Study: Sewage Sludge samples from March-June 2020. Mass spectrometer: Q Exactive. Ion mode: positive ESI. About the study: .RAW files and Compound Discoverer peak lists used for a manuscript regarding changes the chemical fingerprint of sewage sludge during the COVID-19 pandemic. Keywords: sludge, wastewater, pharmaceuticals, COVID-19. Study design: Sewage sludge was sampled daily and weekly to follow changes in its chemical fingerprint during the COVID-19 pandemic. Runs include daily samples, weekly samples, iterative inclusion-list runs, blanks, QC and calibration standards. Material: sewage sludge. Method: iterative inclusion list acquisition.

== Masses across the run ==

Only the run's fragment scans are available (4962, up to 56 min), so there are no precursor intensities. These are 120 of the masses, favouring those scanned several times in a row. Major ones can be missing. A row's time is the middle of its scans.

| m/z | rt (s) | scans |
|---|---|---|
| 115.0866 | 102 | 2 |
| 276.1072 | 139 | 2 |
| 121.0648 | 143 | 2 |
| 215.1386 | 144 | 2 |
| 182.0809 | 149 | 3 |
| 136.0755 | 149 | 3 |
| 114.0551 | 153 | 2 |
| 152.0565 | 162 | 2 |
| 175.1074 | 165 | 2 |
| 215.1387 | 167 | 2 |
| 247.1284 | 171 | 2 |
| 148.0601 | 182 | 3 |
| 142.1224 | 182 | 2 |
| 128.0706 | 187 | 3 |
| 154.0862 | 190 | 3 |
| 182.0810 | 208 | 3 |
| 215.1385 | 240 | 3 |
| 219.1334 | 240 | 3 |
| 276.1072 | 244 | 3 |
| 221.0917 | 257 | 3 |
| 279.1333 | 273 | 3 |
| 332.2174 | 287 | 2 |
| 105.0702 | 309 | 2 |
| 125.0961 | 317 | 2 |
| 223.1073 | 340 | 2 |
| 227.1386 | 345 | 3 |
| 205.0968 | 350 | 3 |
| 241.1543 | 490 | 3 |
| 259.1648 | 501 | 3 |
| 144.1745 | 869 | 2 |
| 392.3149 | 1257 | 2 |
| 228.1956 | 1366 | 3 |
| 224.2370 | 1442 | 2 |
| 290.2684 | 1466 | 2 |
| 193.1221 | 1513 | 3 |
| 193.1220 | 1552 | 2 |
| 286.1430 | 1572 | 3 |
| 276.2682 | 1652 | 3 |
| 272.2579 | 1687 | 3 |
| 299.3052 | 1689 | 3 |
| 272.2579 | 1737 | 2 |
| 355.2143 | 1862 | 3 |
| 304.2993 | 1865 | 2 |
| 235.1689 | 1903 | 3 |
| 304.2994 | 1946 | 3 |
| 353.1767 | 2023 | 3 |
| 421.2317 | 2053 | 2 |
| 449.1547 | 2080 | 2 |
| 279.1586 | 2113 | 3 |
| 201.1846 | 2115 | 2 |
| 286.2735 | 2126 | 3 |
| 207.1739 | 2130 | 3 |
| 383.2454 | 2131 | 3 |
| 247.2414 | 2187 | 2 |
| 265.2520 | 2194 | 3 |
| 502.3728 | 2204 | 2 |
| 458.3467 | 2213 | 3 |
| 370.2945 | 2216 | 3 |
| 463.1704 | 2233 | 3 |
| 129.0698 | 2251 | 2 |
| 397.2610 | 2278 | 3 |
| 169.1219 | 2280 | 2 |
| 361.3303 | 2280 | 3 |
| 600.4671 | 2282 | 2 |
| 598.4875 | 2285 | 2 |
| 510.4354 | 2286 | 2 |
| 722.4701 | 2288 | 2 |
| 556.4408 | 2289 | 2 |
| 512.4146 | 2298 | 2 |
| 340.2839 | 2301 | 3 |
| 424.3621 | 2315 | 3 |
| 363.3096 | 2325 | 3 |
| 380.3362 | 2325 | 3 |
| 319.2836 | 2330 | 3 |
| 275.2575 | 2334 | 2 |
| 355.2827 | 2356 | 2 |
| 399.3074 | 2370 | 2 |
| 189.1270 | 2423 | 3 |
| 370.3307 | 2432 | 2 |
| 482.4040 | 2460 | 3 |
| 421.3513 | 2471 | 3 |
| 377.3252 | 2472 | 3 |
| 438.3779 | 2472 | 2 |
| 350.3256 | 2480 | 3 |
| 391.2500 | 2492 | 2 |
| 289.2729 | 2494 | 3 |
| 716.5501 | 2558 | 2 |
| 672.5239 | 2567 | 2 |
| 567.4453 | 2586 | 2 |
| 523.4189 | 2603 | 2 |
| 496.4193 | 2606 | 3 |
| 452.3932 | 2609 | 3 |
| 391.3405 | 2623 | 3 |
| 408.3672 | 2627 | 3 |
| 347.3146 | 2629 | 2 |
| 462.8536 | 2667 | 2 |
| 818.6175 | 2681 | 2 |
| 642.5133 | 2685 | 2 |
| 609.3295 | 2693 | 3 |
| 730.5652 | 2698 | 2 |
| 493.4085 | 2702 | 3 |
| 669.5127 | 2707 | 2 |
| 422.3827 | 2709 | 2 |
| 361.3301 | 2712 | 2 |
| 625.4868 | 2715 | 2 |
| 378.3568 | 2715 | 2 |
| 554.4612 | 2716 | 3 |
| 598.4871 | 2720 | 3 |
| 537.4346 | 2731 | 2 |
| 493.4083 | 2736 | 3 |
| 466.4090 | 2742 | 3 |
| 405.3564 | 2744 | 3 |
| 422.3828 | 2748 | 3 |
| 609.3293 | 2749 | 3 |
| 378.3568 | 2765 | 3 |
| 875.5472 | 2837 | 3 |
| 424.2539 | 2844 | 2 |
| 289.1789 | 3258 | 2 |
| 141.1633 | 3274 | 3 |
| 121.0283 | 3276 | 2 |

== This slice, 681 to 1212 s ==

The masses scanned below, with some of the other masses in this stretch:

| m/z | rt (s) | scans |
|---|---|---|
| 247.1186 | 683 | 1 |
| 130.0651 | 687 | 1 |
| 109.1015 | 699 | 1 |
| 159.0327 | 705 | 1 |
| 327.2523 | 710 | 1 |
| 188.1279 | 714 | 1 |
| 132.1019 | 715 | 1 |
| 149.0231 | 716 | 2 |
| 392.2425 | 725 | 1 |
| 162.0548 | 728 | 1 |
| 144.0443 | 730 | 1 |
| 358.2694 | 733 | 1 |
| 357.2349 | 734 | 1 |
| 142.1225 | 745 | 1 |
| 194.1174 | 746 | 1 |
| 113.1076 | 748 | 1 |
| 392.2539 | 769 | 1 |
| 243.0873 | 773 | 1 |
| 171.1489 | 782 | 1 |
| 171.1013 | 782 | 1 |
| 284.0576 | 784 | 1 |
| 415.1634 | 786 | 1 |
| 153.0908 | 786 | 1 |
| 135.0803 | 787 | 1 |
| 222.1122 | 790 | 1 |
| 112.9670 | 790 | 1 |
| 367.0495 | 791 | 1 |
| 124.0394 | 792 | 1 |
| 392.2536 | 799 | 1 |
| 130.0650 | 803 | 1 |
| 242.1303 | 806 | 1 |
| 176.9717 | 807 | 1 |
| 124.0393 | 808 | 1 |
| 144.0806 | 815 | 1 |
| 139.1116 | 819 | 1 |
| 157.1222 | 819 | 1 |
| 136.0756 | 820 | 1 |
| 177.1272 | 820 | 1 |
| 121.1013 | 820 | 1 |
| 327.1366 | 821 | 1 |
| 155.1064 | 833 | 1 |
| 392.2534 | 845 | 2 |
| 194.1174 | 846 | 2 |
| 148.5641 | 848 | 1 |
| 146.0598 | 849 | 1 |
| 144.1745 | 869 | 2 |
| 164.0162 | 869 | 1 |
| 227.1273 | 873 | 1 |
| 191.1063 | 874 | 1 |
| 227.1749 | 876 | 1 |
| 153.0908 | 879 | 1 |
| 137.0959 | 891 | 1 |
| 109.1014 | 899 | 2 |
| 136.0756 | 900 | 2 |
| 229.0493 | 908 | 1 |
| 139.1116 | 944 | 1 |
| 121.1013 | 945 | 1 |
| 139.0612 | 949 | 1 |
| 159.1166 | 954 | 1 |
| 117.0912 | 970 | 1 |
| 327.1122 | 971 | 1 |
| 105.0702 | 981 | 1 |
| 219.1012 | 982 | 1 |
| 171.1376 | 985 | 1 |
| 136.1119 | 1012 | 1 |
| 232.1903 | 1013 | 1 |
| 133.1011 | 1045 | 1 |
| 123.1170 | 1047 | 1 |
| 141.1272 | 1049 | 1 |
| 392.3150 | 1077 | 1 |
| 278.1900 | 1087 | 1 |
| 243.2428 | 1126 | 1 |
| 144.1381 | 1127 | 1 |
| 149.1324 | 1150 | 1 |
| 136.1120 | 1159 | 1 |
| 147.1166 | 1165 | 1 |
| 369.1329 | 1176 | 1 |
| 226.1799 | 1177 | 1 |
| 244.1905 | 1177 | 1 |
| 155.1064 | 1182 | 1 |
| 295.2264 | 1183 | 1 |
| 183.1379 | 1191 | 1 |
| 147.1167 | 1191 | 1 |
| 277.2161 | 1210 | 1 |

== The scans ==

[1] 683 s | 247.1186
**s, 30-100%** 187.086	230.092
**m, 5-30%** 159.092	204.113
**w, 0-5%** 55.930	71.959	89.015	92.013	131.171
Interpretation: Likely formula C12H14N4O2 ([M+H]+, ion C12H15N4O2+). (p = 0.98).
Fragment ions:
m/z 230.092 C12H12N3O2+ (NH3 lost)
m/z 204.113 C11H14N3O+ (HNCO lost)
m/z 187.086 C11H11N2O+ (CH4N2O lost)
m/z 159.092 C10H11N2+ (C2H4N2O2 lost)

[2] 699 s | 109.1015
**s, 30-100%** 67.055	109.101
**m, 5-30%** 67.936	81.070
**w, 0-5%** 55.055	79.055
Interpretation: Ion formula C8H13+; adduct and structure open. (p = 1.00).
Fragment ions:
m/z 109.101 C8H13+ (precursor)
m/z 81.070 C6H9+ (C2H4 lost)
m/z 79.055 C6H7+ (C2H6 lost)
m/z 67.055 C5H7+ (C3H6 lost)
m/z 55.055 C4H7+ (C4H6 lost)

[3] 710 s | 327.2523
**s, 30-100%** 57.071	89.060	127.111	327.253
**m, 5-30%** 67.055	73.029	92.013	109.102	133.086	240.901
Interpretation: Ion formula C19H35O4+; adduct and structure open. (p = 0.97).
Fragment ions:
m/z 327.253 C19H35O4+ (precursor)
m/z 127.111 C8H15O+
m/z 109.102 C8H13+
m/z 73.029 C3H5O2+
m/z 67.055 C5H7+
m/z 57.071 C4H9+

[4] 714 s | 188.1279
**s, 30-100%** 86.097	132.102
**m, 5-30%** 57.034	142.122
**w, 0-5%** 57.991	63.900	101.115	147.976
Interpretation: Likely formula C9H17NO3 ([M+H]+, ion C9H18NO3+). (p = 0.98).
Fragment ions:
m/z 142.122 C8H16NO+ (CH2O2 lost)
m/z 132.102 C6H14NO2+ (C3H4O lost)
m/z 86.097 C5H12N+
m/z 57.034 C3H5O+
Ranked candidates for C9H17NO3 [M+H]+:
4-methyl-2-(propanoylamino)pentanoic acid, CCC(=O)NC(CC(C)C)C(=O)O 0.21
something else 0.79

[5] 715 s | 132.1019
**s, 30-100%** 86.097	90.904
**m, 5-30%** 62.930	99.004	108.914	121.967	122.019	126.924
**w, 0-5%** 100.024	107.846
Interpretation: Likely formula C6H13NO2 ([M+H]+, ion C6H14NO2+). (p = 1.00).
Fragment ions:
m/z 86.097 C5H12N+ (CH2O2 lost)
Ranked candidates for C6H13NO2 [M+H]+:
Leucine, CC(C)CC(N)C(=O)O 0.28
Isoleucine, CCC(C)C(N)C(=O)O 0.10
something else 0.62

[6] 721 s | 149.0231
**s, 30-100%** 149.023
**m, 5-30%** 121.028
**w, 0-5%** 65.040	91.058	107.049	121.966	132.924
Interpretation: Ion formula C8H5O3+; adduct and structure open. (p = 0.97).
Fragment ions:
m/z 149.023 C8H5O3+ (precursor)
m/z 121.028 C7H5O2+ (CO lost)
m/z 65.040 C5H5+ (C3O3 lost)

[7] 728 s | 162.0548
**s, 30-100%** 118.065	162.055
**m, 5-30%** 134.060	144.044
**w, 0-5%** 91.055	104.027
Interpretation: Ion formula C9H8NO2+; adduct and structure open. (p = 1.00).
Fragment ions:
m/z 162.055 C9H8NO2+ (precursor)
m/z 144.044 C9H6NO+ (H2O lost)
m/z 134.060 C8H8NO+ (CO lost)
m/z 118.065 C8H8N+ (CO2 lost)
m/z 91.055 C7H7+ (C2HNO2 lost)

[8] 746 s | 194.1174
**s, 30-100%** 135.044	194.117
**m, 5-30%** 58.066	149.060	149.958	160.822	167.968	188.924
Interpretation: Ion formula C11H16NO2+; adduct and structure open. (p = 0.99).
Fragment ions:
m/z 194.117 C11H16NO2+ (precursor)
m/z 149.060 C9H9O2+ (C2H7N lost)
m/z 135.044 C8H7O2+ (C3H9N lost)
m/z 58.066 C3H8N+
Ranked candidates for C11H15NO2 [M+H]+:
3,4-Methylenedioxy-N-methylamphetamine (MDMA), CNC(C)Cc1ccc2c(c1)OCO2 0.42
1,3-Benzodioxolylbutanamine, CCC(N)Cc1ccc2c(c1)OCO2 0.07
Lobivine, CN(C)CCc1ccc2c(c1)OCO2 0.06
3,4-Methylenedioxyphentermine, CC(C)(N)Cc1ccc2c(c1)OCO2 0.04
something else 0.41

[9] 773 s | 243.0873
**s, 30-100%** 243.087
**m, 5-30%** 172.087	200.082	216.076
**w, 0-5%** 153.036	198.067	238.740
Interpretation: C12H10N4O2, seen as [M+H]+; assigned to lumichrome, Cc1cc2nc3[nH]c(=O)[nH]c(=O)c3nc2cc1C. (p = 0.94). Class: Pteridines and derivatives.
Fragment ions:
m/z 243.087 C12H11N4O2+ (precursor)
m/z 200.082 C11H10N3O+ (HNCO lost)
m/z 198.067 C11H8N3O+ (CH3NO lost)
m/z 172.087 C10H10N3+ (C2HNO2 lost)
Ranked candidates for C12H10N4O2 [M+H]+:
lumichrome, Cc1cc2nc3[nH]c(=O)[nH]c(=O)c3nc2cc1C 0.94
something else 0.06

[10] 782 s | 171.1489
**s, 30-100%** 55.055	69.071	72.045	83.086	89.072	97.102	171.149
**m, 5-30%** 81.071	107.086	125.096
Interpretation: Ion formula C9H19N2O+; adduct and structure open. (p = 0.99).
Fragment ions:
m/z 171.149 C9H19N2O+ (precursor)
m/z 125.096 C8H13O+ (CH6N2 lost)
m/z 107.086 C8H11+
m/z 97.102 C7H13+ (C2H6N2O lost)
m/z 89.072 C3H9N2O+ (C6H10 lost)
m/z 83.086 C6H11+ (C3H8N2O lost)
m/z 81.071 C6H9+ (C3H10N2O lost)
m/z 72.045 C3H6NO+ (C6H13N lost)
m/z 69.071 C5H9+
m/z 55.055 C4H7+

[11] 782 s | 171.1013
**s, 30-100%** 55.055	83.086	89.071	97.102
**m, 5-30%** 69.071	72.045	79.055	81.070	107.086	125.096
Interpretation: Ion formula C9H15O3+; adduct and structure open. (p = 1.00). Class: Lactones.
Fragment ions:
m/z 125.096 C8H13O+ (CH2O2 lost)
m/z 107.086 C8H11+ (CH2O2 + H2O lost)
m/z 97.102 C7H13+ (C2H2O3 lost)
m/z 83.086 C6H11+ (C3H4O3 lost)
m/z 81.070 C6H9+ (C3H6O3 lost)
m/z 79.055 C6H7+ (C3H8O3 lost)
m/z 69.071 C5H9+
m/z 55.055 C4H7+

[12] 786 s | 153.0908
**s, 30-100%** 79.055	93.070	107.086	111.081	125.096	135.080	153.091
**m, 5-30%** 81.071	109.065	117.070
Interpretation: Ion formula C9H13O2+; adduct and structure open. (p = 1.00).
Fragment ions:
m/z 153.091 C9H13O2+ (precursor)
m/z 135.080 C9H11O+ (H2O lost)
m/z 125.096 C8H13O+ (CO lost)
m/z 117.070 C9H9+ (2 H2O lost)
m/z 111.081 C7H11O+ (C2H2O lost)
m/z 109.065 C7H9O+ (C2H4O lost)
m/z 107.086 C8H11+ (CH2O2 lost)
m/z 93.070 C7H9+ (C2H4O2 lost)
m/z 81.071 C6H9+ (C3H4O2 lost)
m/z 79.055 C6H7+ (C3H6O2 lost)

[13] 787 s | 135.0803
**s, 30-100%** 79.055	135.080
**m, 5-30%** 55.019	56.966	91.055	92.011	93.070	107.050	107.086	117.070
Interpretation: Ion formula C9H11O+; adduct and structure open. (p = 1.00).
Fragment ions:
m/z 135.080 C9H11O+ (precursor)
m/z 117.070 C9H9+ (H2O lost)
m/z 107.086 C8H11+ (CO lost)
m/z 107.050 C7H7O+ (C2H4 lost)
m/z 93.070 C7H9+ (C2H2O lost)
m/z 91.055 C7H7+ (C2H4O lost)
m/z 79.055 C6H7+ (C3H4O lost)
m/z 55.019 C3H3O+ (C6H8 lost)

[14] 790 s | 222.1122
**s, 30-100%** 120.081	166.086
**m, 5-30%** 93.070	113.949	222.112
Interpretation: Likely formula C12H15NO3 ([M+H]+, ion C12H16NO3+). (p = 0.95).
Fragment ions:
m/z 222.112 C12H16NO3+ (precursor)
m/z 166.086 C9H12NO2+ (C3H4O lost)
m/z 120.081 C8H10N+
m/z 93.070 C7H9+

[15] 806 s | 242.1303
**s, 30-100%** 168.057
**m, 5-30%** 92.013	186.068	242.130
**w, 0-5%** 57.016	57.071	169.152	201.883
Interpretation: C13H20ClNO, seen as [M+H]+; assigned to threo-Dihydrobupropion, CC(NC(C)(C)C)C(O)c1cccc(Cl)c1. (p = 0.96).
Fragment ions:
m/z 242.130 C13H21ClNO+ (precursor)
m/z 186.068 C9H13ClNO+ from *NC(C)C(O)c1cccc(Cl)c1
m/z 168.057 C9H11ClN+ (C4H10O lost)
m/z 57.071 C4H9+ from *C(C)(C)C
Ranked candidates for C13H20ClNO [M+H]+:
threo-Dihydrobupropion, CC(NC(C)(C)C)C(O)c1cccc(Cl)c1 0.96
something else 0.04

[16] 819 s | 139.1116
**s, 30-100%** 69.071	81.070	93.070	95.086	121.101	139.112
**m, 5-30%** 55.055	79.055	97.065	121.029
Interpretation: Ion formula C9H15O+; adduct and structure open. (p = 1.00).
Fragment ions:
m/z 139.112 C9H15O+ (precursor)
m/z 121.101 C9H13+ (H2O lost)
m/z 97.065 C6H9O+ (C3H6 lost)
m/z 95.086 C7H11+ (C2H4O lost)
m/z 93.070 C7H9+ (C2H6O lost)
m/z 81.070 C6H9+ (C3H6O lost)
m/z 79.055 C6H7+ (C3H8O lost)
m/z 69.071 C5H9+ (C4H6O lost)
m/z 55.055 C4H7+ (C5H8O lost)

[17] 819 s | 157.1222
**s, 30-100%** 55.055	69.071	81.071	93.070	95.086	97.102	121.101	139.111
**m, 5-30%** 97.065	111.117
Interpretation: Likely formula C9H16O2 ([M+H]+, ion C9H17O2+). (p = 0.91).
Fragment ions:
m/z 139.111 C9H15O+ (H2O lost)
m/z 121.101 C9H13+ (2 H2O lost)
m/z 111.117 C8H15+ (CH2O2 lost)
m/z 97.102 C7H13+ (C2H4O2 lost)
m/z 97.065 C6H9O+ (C3H8O lost)
m/z 95.086 C7H11+ (C2H6O2 lost)
m/z 93.070 C7H9+
m/z 81.071 C6H9+ (C3H8O2 lost)
m/z 69.071 C5H9+ (C4H8O2 lost)
m/z 55.055 C4H7+
Ranked candidates for C9H16O2 [M+H]+:
Delta-nonalactone, CCCCC1CCCC(=O)O1 0.14
-Nonanolactone, CCCCCC1CCC(=O)O1 0.14
3-Methyl-4-octanolide, CCCCC1OC(=O)CC1C 0.05
4-Hydroxynonenal, CCCCCC(O)C=CC=O 0.03
something else 0.64

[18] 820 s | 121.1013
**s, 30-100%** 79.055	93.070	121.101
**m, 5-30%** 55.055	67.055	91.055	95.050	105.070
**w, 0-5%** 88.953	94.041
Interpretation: Elutes with scan 17, and the two masses fit one molecule, C9H16O2, as [M+H]+ there and [M+H-2H2O]+ here. So this ion is probably C9H13+.
Fragment ions:
m/z 121.101 C9H13+ (precursor)
m/z 105.070 C8H9+ (CH4 lost)
m/z 93.070 C7H9+ (C2H4 lost)
m/z 91.055 C7H7+ (C2H6 lost)
m/z 79.055 C6H7+ (C3H6 lost)
m/z 67.055 C5H7+ (C4H6 lost)
m/z 55.055 C4H7+ (C5H6 lost)

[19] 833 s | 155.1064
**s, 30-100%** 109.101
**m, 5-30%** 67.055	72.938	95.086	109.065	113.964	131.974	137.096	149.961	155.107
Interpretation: Likely formula C9H14O2 ([M+H]+, ion C9H15O2+). (p = 0.90).
Fragment ions:
m/z 155.107 C9H15O2+ (precursor)
m/z 137.096 C9H13O+ (H2O lost)
m/z 109.101 C8H13+ (CH2O2 lost)
m/z 109.065 C7H9O+ (C2H6O lost)
m/z 95.086 C7H11+ (C2H4O2 lost)
m/z 67.055 C5H7+ (C4H8O2 lost)

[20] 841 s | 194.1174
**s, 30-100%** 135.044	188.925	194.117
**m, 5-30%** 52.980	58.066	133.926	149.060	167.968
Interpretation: Ion formula C11H16NO2+; adduct and structure open. (p = 0.99).
Fragment ions:
m/z 194.117 C11H16NO2+ (precursor)
m/z 149.060 C9H9O2+ (C2H7N lost)
m/z 135.044 C8H7O2+ (C3H9N lost)
m/z 58.066 C3H8N+
Ranked candidates for C11H15NO2 [M+H]+:
3,4-Methylenedioxy-N-methylamphetamine (MDMA), CNC(C)Cc1ccc2c(c1)OCO2 0.42
1,3-Benzodioxolylbutanamine, CCC(N)Cc1ccc2c(c1)OCO2 0.07
Lobivine, CN(C)CCc1ccc2c(c1)OCO2 0.06
3,4-Methylenedioxyphentermine, CC(C)(N)Cc1ccc2c(c1)OCO2 0.04
something else 0.41

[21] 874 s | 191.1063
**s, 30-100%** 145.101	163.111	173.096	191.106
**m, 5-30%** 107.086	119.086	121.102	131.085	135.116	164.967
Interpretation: Ion formula C12H15O2+; adduct and structure open. (p = 1.00).
Fragment ions:
m/z 191.106 C12H15O2+ (precursor)
m/z 173.096 C12H13O+ (H2O lost)
m/z 163.111 C11H15O+ (CO lost)
m/z 145.101 C11H13+ (CH2O2 lost)
m/z 135.116 C10H15+ (C2O2 lost)
m/z 131.085 C10H11+ (C2H4O2 lost)
m/z 121.102 C9H13+ (C3H2O2 lost)
m/z 119.086 C9H11+ (C3H4O2 lost)
m/z 107.086 C8H11+ (C4H4O2 lost)

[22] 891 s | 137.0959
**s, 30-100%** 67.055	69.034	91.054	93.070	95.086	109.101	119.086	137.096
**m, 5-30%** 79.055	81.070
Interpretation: Ion formula C9H13O+; adduct and structure open. (p = 1.00).
Fragment ions:
m/z 137.096 C9H13O+ (precursor)
m/z 119.086 C9H11+ (H2O lost)
m/z 109.101 C8H13+ (CO lost)
m/z 95.086 C7H11+ (C2H2O lost)
m/z 93.070 C7H9+ (C2H4O lost)
m/z 91.054 C7H7+ (C2H6O lost)
m/z 81.070 C6H9+ (C3H4O lost)
m/z 79.055 C6H7+ (C3H6O lost)
m/z 69.034 C4H5O+ (C5H8 lost)
m/z 67.055 C5H7+ (C4H6O lost)

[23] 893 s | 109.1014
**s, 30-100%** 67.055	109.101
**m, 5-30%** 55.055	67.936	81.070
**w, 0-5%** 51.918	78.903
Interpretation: Ion formula C8H13+; adduct and structure open. (p = 1.00).
Fragment ions:
m/z 109.101 C8H13+ (precursor)
m/z 81.070 C6H9+ (C2H4 lost)
m/z 67.055 C5H7+ (C3H6 lost)
m/z 55.055 C4H7+ (C4H6 lost)

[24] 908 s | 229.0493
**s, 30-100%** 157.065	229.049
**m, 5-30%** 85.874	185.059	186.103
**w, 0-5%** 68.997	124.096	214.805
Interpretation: Ion formula C13H9O4+; adduct and structure open. (p = 0.99).
Fragment ions:
m/z 229.049 C13H9O4+ (precursor)
m/z 185.059 C12H9O2+ (CO2 lost)
m/z 157.065 C11H9O+ (C2O3 lost)
m/z 68.997 C3HO2+
Ranked candidates for C13H8O4 [M+H]+:
Urolithin, O=c1oc2cc(O)ccc2c2ccc(O)cc12 0.11
something else 0.89

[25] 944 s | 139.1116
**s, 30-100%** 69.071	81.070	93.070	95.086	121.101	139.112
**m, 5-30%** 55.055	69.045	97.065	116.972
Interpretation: Ion formula C9H15O+; adduct and structure open. (p = 1.00).
Fragment ions:
m/z 139.112 C9H15O+ (precursor)
m/z 121.101 C9H13+ (H2O lost)
m/z 97.065 C6H9O+ (C3H6 lost)
m/z 95.086 C7H11+ (C2H4O lost)
m/z 93.070 C7H9+ (C2H6O lost)
m/z 81.070 C6H9+ (C3H6O lost)
m/z 69.071 C5H9+ (C4H6O lost)
m/z 55.055 C4H7+ (C5H8O lost)

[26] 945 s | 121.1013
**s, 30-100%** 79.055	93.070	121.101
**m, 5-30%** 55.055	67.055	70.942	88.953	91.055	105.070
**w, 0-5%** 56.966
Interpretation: Ion formula C9H13+; adduct and structure open. (p = 1.00).
Fragment ions:
m/z 121.101 C9H13+ (precursor)
m/z 105.070 C8H9+ (CH4 lost)
m/z 93.070 C7H9+ (C2H4 lost)
m/z 91.055 C7H7+ (C2H6 lost)
m/z 79.055 C6H7+ (C3H6 lost)
m/z 67.055 C5H7+ (C4H6 lost)
m/z 55.055 C4H7+ (C5H6 lost)

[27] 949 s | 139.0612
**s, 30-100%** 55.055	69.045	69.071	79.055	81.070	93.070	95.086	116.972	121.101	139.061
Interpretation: By mass alone: 93.070 C7H9+. Formula: undetermined. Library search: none.

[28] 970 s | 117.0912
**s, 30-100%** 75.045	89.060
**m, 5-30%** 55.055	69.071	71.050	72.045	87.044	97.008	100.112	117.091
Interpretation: Likely formula C6H12O2 ([M+H]+, ion C6H13O2+). (p = 0.99).
Fragment ions:
m/z 117.091 C6H13O2+ (precursor)
m/z 89.060 C4H9O2+ (C2H4 lost)
m/z 87.044 C4H7O2+ (C2H6 lost)
m/z 75.045 C3H7O2+ (C3H6 lost)
m/z 71.050 C4H7O+ (C2H6O lost)
m/z 69.071 C5H9+ (CH4O2 lost)
m/z 55.055 C4H7+ (C2H6O2 lost)
Ranked candidates for C6H12O2 [M+H]+:
hexanoate, CCCCCC(=O)O 0.57
4-Methylvaleric acid, CC(C)CCC(=O)O 0.10
2-Methylvaleric Acid, CCCC(C)C(=O)O 0.05
CCC(C)CC(=O)O 0.04
something else 0.24

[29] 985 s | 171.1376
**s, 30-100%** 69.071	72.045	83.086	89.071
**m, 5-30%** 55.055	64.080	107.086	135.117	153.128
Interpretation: Likely formula C10H18O2 ([M+H]+, ion C10H19O2+).

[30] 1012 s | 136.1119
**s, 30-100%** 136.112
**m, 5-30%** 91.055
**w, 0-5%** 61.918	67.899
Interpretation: Ion formula C9H14N+; adduct and structure open. (p = 1.00).
Fragment ions:
m/z 136.112 C9H14N+ (precursor)
m/z 91.055 C7H7+ (C2H7N lost)

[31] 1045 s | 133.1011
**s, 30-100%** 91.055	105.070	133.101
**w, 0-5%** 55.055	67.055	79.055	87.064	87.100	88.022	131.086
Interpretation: Ion formula C10H13+; adduct and structure open. (p = 1.00).
Fragment ions:
m/z 133.101 C10H13+ (precursor)
m/z 105.070 C8H9+ (C2H4 lost)
m/z 91.055 C7H7+ (C3H6 lost)

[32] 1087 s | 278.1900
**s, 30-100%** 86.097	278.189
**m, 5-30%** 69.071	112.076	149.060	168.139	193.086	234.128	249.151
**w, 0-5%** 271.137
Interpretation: Ion formula C20H24N+; adduct and structure open. (p = 0.99).
Fragment ions:
m/z 278.189 C20H24N+ (precursor)
m/z 249.151 C18H19N+•
m/z 234.128 C17H16N+ (C3H8 lost)
m/z 86.097 C5H12N+
m/z 69.071 C5H9+

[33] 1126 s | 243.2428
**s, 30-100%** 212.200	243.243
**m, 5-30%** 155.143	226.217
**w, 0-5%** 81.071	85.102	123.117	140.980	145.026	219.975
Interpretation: Likely formula C14H30N2O ([M+H]+, ion C14H31N2O+). (p = 0.98).
Fragment ions:
m/z 243.243 C14H31N2O+ (precursor)
m/z 226.217 C14H28NO+ (NH3 lost)
m/z 212.200 C13H26NO+ (CH5N lost)
m/z 155.143 C10H19O+ (C4H12N2 lost)
m/z 123.117 C9H15+
m/z 81.071 C6H9+
Ranked candidates for C14H30N2O [M+H]+:
N-[3-(methylamino)propyl]decanamide, CCCCCCCCCC(=O)NCCCNC (in silico) 0.18
something else 0.82

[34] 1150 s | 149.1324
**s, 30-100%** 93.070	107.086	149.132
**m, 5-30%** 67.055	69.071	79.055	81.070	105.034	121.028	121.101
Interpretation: Ion formula C11H17+; adduct and structure open. (p = 1.00).
Fragment ions:
m/z 149.132 C11H17+ (precursor)
m/z 121.101 C9H13+ (C2H4 lost)
m/z 107.086 C8H11+ (C3H6 lost)
m/z 93.070 C7H9+ (C4H8 lost)
m/z 81.070 C6H9+ (C5H8 lost)
m/z 79.055 C6H7+ (C5H10 lost)
m/z 69.071 C5H9+ (C6H8 lost)
m/z 67.055 C5H7+ (C6H10 lost)

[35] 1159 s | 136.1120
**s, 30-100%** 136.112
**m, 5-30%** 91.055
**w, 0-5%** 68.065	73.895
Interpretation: Ion formula C9H14N+; adduct and structure open. (p = 1.00).
Fragment ions:
m/z 136.112 C9H14N+ (precursor)
m/z 91.055 C7H7+ (C2H7N lost)

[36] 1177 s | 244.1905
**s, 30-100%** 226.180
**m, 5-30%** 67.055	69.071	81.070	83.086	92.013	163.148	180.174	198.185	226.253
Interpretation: Likely formula C13H25NO3 ([M+H]+, ion C13H26NO3+). (p = 0.95).
Fragment ions:
m/z 226.180 C13H24NO2+ (H2O lost)
m/z 198.185 C12H24NO+ (CH2O2 lost)
m/z 180.174 C12H22N+ (CH2O2 + H2O lost)
m/z 163.148 C12H19+
m/z 83.086 C6H11+
m/z 81.070 C6H9+
m/z 69.071 C5H9+
m/z 67.055 C5H7+
Ranked candidates for C13H25NO3 [M+H]+:
13-amino-13-oxotridecanoic acid, NC(=O)CCCCCCCCCCCC(=O)O (in silico) 0.21
something else 0.79

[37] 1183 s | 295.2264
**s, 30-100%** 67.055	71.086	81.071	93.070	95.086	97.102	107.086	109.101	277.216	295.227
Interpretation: Ion formula C18H31O3+; adduct and structure open. (p = 1.00).
Fragment ions:
m/z 295.227 C18H31O3+ (precursor)
m/z 277.216 C18H29O2+ (H2O lost)
m/z 109.101 C8H13+
m/z 107.086 C8H11+
m/z 97.102 C7H13+
m/z 95.086 C7H11+
m/z 93.070 C7H9+
m/z 81.071 C6H9+
m/z 71.086 C5H11+
m/z 67.055 C5H7+

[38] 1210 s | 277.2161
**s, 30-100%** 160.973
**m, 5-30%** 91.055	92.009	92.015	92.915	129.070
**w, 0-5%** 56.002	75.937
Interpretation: By mass alone: 91.055 C7H7+. Formula: undetermined. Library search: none.

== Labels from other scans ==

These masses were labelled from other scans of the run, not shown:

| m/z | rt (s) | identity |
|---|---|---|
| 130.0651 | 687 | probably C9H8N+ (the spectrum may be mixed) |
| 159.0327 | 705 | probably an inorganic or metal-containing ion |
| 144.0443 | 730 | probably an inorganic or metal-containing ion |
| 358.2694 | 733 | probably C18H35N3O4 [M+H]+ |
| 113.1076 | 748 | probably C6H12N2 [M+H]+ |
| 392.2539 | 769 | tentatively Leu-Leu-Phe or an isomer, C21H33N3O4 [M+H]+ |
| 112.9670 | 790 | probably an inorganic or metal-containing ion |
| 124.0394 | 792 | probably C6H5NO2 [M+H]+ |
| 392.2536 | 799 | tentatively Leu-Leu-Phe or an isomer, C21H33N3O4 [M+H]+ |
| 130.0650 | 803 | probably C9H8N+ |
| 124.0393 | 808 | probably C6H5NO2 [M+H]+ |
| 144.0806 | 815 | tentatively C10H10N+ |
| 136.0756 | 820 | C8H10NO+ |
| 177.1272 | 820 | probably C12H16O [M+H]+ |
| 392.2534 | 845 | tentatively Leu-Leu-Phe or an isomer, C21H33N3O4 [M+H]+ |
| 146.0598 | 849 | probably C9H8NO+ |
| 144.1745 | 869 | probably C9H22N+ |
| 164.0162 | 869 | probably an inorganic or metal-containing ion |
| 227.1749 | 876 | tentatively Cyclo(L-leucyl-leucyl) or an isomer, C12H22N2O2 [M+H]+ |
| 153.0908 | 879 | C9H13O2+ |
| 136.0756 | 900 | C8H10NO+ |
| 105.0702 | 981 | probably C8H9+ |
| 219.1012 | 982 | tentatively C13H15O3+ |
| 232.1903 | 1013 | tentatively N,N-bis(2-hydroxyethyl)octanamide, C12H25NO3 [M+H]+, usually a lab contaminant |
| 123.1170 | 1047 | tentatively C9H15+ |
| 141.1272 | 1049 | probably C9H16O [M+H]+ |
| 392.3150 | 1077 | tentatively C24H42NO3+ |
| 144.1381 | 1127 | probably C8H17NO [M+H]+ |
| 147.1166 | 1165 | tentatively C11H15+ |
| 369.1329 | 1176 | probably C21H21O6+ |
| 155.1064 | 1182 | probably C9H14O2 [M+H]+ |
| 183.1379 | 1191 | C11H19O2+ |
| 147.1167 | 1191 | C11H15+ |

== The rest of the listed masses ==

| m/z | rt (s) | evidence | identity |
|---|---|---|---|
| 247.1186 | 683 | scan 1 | probably C12H14N4O2 [M+H]+ |
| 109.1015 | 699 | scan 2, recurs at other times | C8H13+ (perhaps background, or a peak's tail) |
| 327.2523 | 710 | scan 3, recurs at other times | C19H35O4+ (perhaps background, or a peak's tail) |
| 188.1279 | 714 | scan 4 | probably C9H17NO3 [M+H]+ |
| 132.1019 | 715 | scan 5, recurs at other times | probably C6H13NO2 [M+H]+ (perhaps background, or a peak's tail) |
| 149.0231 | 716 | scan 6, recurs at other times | C8H5O3+ (perhaps background, or a peak's tail) |
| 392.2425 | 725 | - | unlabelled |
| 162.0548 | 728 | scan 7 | C9H8NO2+ |
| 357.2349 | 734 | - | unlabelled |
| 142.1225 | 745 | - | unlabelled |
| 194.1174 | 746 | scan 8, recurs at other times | C11H16NO2+ (perhaps background, or a peak's tail) |
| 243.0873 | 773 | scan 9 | lumichrome, C12H10N4O2 [M+H]+ |
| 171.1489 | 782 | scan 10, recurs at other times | C9H19N2O+ (perhaps background, or a peak's tail) |
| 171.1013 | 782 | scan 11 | C9H15O3+ |
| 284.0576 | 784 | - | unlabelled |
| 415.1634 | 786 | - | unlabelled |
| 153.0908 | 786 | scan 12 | C9H13O2+ |
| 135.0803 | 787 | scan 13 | C9H11O+ |
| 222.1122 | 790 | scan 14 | probably C12H15NO3 [M+H]+ |
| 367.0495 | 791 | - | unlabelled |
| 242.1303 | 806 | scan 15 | threo-Dihydrobupropion, C13H20ClNO [M+H]+ |
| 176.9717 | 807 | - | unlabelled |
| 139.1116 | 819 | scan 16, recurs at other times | C9H15O+ (perhaps background, or a peak's tail) |
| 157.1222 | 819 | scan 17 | probably C9H16O2 [M+H]+ |
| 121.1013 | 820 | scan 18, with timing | probably [M+H-2H2O]+ of the molecule that gives 157.1222 (C9H16O2) |
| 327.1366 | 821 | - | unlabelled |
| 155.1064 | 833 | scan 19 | probably C9H14O2 [M+H]+ |
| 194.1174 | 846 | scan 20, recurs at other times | C11H16NO2+ (perhaps background, or a peak's tail) |
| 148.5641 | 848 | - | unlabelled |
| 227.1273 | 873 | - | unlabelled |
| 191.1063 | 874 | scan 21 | C12H15O2+ |
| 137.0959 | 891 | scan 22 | C9H13O+ |
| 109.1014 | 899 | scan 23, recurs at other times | C8H13+ (perhaps background, or a peak's tail) |
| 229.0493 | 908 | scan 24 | C13H9O4+ |
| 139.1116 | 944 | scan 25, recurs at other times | C9H15O+ (perhaps background, or a peak's tail) |
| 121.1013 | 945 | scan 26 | C9H13+ |
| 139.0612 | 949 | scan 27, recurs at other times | unlabelled (perhaps background, or a peak's tail) |
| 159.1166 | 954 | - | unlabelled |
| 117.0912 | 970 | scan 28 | probably C6H12O2 [M+H]+ |
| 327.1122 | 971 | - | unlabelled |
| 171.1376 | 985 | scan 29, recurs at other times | probably C10H18O2 [M+H]+ (perhaps background, or a peak's tail) |
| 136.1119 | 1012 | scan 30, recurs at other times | C9H14N+ (perhaps background, or a peak's tail) |
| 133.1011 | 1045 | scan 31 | C10H13+ |
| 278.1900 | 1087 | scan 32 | C20H24N+ |
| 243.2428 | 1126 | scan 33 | probably C14H30N2O [M+H]+ |
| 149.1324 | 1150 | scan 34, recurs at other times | C11H17+ (perhaps background, or a peak's tail) |
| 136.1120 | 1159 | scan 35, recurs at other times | C9H14N+ (perhaps background, or a peak's tail) |
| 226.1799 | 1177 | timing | probably [M+H-H2O]+ of the molecule that gives 244.1905 (C13H25NO3) |
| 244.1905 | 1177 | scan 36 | probably C13H25NO3 [M+H]+ |
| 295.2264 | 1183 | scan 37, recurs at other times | C18H31O3+ (perhaps background, or a peak's tail) |
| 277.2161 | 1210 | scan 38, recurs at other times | unlabelled (perhaps background, or a peak's tail) |

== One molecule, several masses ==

- At 819 s, 2 masses probably come from one molecule, C9H16O2: 157.1222 [M+H]+ and 121.1013 [M+H-2H2O]+.
- At 1177 s, 2 masses probably come from one molecule, C13H25NO3: 244.1905 [M+H]+ and 226.1799 [M+H-H2O]+.